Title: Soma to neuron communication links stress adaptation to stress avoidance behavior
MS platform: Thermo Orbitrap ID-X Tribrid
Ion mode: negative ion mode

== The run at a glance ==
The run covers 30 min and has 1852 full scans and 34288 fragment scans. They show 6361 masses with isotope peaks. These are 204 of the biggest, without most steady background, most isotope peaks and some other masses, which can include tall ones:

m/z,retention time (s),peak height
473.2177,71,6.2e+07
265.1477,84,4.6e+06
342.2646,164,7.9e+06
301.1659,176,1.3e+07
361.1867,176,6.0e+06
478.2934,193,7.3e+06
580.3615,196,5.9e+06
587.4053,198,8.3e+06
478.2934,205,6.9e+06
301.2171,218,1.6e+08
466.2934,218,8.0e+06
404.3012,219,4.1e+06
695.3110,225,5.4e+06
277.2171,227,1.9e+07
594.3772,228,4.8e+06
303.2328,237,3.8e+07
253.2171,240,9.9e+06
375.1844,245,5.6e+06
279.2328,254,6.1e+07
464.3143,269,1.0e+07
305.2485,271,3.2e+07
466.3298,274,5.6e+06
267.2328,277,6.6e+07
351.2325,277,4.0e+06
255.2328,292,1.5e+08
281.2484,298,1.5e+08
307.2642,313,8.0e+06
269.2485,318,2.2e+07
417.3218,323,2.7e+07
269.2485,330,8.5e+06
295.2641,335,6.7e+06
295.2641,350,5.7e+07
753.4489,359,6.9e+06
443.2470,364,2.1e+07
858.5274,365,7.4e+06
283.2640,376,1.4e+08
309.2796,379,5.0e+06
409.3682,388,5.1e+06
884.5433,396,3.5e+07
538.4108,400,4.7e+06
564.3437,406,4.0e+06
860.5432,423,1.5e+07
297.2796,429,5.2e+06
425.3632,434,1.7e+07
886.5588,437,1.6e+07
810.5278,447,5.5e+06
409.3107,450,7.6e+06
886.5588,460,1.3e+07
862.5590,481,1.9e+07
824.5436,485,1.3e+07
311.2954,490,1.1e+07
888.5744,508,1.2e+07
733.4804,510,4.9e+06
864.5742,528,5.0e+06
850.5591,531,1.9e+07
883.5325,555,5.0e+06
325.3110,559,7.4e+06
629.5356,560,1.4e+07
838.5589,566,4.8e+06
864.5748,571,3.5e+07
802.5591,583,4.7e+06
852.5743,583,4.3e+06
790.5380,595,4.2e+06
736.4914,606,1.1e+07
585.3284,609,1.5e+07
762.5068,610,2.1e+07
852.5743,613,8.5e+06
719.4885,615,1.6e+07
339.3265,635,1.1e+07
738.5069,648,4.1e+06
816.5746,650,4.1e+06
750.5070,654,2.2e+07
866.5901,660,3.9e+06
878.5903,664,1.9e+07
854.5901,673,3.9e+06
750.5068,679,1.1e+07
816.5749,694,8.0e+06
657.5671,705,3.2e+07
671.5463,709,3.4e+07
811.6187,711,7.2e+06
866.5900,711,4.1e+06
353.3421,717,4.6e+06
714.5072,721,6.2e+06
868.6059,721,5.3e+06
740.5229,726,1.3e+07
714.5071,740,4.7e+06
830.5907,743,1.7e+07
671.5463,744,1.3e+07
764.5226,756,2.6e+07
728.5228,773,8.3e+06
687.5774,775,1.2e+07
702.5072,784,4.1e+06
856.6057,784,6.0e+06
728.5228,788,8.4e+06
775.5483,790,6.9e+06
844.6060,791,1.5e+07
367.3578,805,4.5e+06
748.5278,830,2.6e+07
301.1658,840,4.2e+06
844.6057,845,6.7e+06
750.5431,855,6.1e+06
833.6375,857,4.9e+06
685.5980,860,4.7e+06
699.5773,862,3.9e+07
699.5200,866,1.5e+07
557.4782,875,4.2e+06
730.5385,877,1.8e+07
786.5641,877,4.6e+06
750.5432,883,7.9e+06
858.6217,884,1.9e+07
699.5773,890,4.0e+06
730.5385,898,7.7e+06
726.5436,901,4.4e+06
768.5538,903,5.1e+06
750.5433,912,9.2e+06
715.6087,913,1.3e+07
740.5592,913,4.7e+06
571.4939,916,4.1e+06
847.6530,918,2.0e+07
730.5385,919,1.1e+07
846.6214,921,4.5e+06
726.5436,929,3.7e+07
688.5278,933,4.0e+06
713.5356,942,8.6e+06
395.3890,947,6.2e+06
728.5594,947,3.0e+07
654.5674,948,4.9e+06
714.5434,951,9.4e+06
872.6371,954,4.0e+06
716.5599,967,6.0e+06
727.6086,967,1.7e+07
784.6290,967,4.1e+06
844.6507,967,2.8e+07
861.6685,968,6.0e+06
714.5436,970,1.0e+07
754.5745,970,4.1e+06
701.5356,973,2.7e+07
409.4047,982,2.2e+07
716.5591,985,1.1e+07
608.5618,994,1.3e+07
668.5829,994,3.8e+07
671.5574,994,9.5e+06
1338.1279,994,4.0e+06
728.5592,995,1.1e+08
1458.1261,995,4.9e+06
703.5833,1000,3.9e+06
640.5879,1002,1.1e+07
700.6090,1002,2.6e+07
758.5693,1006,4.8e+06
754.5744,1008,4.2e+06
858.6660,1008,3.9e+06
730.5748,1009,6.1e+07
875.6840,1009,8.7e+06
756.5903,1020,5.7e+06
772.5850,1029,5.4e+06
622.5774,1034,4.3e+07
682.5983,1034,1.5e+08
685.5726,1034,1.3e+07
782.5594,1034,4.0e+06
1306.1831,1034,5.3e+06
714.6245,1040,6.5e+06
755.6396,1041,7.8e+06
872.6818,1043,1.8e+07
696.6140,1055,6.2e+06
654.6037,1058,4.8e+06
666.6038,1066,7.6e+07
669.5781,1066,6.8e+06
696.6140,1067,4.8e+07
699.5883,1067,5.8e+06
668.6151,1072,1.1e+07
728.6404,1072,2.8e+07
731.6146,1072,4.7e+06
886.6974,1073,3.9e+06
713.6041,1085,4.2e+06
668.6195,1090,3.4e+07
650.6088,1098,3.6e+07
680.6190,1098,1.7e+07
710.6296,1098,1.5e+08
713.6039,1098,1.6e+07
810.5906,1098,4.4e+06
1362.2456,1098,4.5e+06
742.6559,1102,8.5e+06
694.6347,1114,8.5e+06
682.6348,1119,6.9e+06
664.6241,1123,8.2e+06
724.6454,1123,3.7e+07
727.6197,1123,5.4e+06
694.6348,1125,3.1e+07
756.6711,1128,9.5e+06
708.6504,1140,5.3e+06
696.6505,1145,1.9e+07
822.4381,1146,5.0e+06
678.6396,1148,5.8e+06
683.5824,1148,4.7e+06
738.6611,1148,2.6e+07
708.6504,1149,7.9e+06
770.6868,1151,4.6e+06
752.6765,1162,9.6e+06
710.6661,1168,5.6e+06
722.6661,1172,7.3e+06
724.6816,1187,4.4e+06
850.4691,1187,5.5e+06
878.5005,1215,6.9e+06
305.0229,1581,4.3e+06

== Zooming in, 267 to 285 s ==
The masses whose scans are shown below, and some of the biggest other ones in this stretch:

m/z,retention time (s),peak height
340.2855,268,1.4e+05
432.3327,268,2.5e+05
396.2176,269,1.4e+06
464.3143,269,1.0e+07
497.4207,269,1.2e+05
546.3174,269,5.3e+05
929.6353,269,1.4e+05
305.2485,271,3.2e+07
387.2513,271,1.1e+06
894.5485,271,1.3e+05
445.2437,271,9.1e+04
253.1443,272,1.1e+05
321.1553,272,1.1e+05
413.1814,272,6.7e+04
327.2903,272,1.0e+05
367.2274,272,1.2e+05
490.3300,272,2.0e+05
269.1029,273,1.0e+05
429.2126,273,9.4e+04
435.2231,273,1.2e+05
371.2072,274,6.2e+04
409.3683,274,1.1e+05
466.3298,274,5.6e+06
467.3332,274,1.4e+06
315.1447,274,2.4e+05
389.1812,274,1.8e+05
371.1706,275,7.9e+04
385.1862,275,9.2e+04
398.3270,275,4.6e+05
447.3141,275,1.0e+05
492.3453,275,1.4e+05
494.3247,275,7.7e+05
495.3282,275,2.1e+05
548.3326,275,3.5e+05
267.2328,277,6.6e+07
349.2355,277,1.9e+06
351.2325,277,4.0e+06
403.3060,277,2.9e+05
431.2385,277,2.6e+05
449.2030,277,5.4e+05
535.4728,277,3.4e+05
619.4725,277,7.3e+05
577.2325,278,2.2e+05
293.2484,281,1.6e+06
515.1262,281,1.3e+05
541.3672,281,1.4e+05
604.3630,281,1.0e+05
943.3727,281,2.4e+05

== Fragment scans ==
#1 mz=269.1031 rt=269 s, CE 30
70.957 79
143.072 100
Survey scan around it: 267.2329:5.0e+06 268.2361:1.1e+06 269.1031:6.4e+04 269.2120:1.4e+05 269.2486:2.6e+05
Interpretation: Tentative composition C13H17O6-. A better scan would help confirm this. The spectrum may be mixed.

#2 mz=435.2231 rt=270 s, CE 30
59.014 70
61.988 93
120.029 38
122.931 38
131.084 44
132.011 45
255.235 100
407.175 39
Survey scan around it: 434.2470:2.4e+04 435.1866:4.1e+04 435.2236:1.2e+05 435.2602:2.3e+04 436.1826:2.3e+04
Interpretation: Tentative composition C20H35O10-. This ion alone may not settle the call. Much of the strong signal is not assigned to this ion.

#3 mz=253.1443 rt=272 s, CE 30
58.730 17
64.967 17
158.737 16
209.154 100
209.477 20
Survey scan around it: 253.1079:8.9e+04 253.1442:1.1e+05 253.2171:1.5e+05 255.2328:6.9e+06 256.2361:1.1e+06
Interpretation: C14H21O4-; most likely C14H22O4 as [M-H]-. No structure assigned. A better scan would help confirm this. The spectrum may be mixed.
Possible structures for C14H22O4 [M-H]- (probability):
- C=C1C(=O)OC(CCCCCCCC)C1C(=O)O: 25%
- none of these: 75%

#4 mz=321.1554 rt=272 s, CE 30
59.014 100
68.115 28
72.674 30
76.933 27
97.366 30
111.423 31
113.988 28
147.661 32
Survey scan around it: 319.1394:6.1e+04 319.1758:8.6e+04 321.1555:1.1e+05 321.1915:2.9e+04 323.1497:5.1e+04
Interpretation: Composition C14H25O8-; not identified further. A better scan would help confirm this. Much of the strong signal is not assigned to this ion.

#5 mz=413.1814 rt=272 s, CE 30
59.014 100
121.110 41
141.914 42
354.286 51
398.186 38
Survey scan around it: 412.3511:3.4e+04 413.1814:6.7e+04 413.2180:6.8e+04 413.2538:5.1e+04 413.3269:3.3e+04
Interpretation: Tentative composition C20H29O9-. This ion alone may not settle the call. Much of the strong signal is not assigned to this ion. The spectrum may be mixed.

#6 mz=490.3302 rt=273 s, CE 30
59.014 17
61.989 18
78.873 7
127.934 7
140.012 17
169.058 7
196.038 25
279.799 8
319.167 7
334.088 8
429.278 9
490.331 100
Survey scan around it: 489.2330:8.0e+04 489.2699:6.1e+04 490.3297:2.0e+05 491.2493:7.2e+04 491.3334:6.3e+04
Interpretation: Composition C25H49NO6P-; not identified further. A better scan would help confirm this.

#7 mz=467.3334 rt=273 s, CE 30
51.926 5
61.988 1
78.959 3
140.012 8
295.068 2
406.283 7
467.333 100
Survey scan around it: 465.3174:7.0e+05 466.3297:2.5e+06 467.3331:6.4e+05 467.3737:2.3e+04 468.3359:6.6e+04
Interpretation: Tentative composition C23H49NO6P-. The selected precursor is its M+1 isotope peak.

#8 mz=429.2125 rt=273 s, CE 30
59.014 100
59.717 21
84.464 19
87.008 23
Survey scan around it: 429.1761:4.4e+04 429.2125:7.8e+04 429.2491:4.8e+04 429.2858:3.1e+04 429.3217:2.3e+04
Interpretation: Tentative composition C21H33O9-. The spectrum may be mixed.

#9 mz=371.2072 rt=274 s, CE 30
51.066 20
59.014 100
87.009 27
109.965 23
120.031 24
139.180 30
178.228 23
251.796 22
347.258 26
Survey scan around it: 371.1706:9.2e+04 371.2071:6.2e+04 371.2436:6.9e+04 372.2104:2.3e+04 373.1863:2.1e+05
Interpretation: Tentative composition C19H31O7-. Much of the strong signal is not assigned to this ion. The spectrum may be mixed.

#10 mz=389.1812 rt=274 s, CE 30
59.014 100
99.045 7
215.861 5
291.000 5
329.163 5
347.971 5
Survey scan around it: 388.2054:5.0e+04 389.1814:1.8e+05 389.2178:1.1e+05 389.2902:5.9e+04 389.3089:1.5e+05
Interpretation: Composition C18H29O9-; not identified further.

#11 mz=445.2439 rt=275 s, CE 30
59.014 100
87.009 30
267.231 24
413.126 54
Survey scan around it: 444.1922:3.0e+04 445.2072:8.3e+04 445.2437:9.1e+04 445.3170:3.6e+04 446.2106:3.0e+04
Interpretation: Tentative composition C22H37O9-. A better scan would help confirm this. The spectrum may be mixed.

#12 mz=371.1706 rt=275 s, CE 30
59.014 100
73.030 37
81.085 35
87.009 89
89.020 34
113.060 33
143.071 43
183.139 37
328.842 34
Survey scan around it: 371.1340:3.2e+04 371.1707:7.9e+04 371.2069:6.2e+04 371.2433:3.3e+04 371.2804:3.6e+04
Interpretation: Assigned product ions: 183.139 C11H19O2-, 143.071 C7H11O3-, 87.009 C3H3O3-, 59.014 C2H3O2-. Tentative composition C18H27O8-. The spectrum may be mixed.

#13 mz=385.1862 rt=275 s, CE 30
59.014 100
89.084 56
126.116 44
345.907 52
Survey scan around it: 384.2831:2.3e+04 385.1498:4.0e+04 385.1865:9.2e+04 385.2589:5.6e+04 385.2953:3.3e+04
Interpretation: Tentative composition C19H29O8-. A better scan would help confirm this. The spectrum may be mixed.

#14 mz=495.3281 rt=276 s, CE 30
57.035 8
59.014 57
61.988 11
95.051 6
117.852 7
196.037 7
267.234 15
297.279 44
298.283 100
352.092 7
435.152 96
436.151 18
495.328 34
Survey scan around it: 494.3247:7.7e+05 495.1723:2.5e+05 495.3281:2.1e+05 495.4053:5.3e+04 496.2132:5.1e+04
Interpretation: Composition C24H49NO7P-; not identified further. The selected precursor is its M+1 isotope peak. The spectrum may be mixed.

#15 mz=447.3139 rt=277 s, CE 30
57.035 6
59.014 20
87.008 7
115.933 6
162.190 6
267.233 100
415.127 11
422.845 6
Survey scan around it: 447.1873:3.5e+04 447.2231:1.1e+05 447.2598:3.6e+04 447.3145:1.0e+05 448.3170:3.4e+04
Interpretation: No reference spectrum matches. Ranked ion formulas (unconfirmed): C24H47O5S-, score 0.11. The spectrum may be mixed.

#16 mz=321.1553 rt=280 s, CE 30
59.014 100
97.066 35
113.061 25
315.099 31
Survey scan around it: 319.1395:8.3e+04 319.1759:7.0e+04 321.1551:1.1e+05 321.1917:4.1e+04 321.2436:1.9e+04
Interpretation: Assigned product ions: 113.061 C6H9O2-, 97.066 C6H9O-, 59.014 C2H3O2-. Tentative composition C14H25O8-.

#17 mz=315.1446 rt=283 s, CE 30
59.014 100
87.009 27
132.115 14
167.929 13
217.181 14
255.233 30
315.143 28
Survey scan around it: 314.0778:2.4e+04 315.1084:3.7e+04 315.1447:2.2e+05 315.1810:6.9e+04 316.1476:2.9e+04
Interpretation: Composition C15H23O7-; not identified further. This ion alone may not settle the call.

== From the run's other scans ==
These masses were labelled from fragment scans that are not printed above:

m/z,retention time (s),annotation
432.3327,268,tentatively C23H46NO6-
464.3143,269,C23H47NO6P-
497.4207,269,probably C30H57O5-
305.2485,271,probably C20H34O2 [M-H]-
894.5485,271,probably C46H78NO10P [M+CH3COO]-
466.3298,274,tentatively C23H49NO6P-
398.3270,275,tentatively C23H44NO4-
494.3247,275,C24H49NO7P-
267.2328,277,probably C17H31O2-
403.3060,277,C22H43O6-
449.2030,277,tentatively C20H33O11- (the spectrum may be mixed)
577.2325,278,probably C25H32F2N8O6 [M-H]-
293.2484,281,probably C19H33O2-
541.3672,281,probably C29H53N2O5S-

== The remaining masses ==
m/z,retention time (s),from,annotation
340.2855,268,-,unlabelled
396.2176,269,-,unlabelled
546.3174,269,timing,probably [M-H+CH3COONa]- of the molecule that gives 464.3143 (C23H48NO6P)
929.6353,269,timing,probably [2M-H]- of the molecule that gives 464.3143 (C23H48NO6P)
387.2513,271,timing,probably [M-H+CH3COONa]- of the molecule that gives 305.2485 (C20H34O2)
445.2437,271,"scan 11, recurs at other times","tentatively C22H37O9- (the spectrum may be mixed) (perhaps background, or a peak's tail)"
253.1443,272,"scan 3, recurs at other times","probably C14H22O4 [M-H]- (the spectrum may be mixed) (perhaps background, or a peak's tail)"
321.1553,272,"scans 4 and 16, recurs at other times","probably C14H25O8- (the spectrum may be mixed) (perhaps background, or a peak's tail)"
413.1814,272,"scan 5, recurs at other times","tentatively C20H29O9- (the spectrum may be mixed) (perhaps background, or a peak's tail)"
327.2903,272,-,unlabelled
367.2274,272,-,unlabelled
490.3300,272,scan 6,probably C25H49NO6P-
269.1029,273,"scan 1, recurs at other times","tentatively C13H17O6- (the spectrum may be mixed) (perhaps background, or a peak's tail)"
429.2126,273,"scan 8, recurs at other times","tentatively C21H33O9- (the spectrum may be mixed) (perhaps background, or a peak's tail)"
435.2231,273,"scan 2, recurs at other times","tentatively C20H35O10- (the spectrum may be mixed) (perhaps background, or a peak's tail)"
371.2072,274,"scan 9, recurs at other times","tentatively C19H31O7- (the spectrum may be mixed) (perhaps background, or a peak's tail)"
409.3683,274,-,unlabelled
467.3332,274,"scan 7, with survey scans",probably an isotope peak of 466.3298
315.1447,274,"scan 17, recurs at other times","probably C15H23O7- (perhaps background, or a peak's tail)"
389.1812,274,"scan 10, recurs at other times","C18H29O9- (perhaps background, or a peak's tail)"
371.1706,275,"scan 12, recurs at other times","tentatively C18H27O8- (the spectrum may be mixed) (perhaps background, or a peak's tail)"
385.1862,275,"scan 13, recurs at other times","tentatively C19H29O8- (the spectrum may be mixed) (perhaps background, or a peak's tail)"
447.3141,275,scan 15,unlabelled
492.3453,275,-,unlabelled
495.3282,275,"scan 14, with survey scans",probably an isotope peak of 494.3247
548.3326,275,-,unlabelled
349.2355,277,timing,probably [M-H+CH3COONa]- of the molecule that gives 267.2328 (C17H32O2)
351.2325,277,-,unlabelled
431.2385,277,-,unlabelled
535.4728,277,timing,probably [2M-H]- of the molecule that gives 267.2328 (C17H32O2)
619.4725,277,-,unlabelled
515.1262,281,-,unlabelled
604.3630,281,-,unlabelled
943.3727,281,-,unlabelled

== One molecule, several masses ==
- At 269 s, 3 masses probably come from one molecule, C23H48NO6P: 464.3143 [M-H]-, 546.3174 [M-H+CH3COONa]- and 929.6353 [2M-H]-.
- At 271 s, 2 masses probably come from one molecule, C20H34O2: 305.2485 [M-H]- and 387.2513 [M-H+CH3COONa]-.
- At 277 s, 3 masses probably come from one molecule, C17H32O2: 267.2328 [M-H]-, 349.2355 [M-H+CH3COONa]- and 535.4728 [2M-H]-.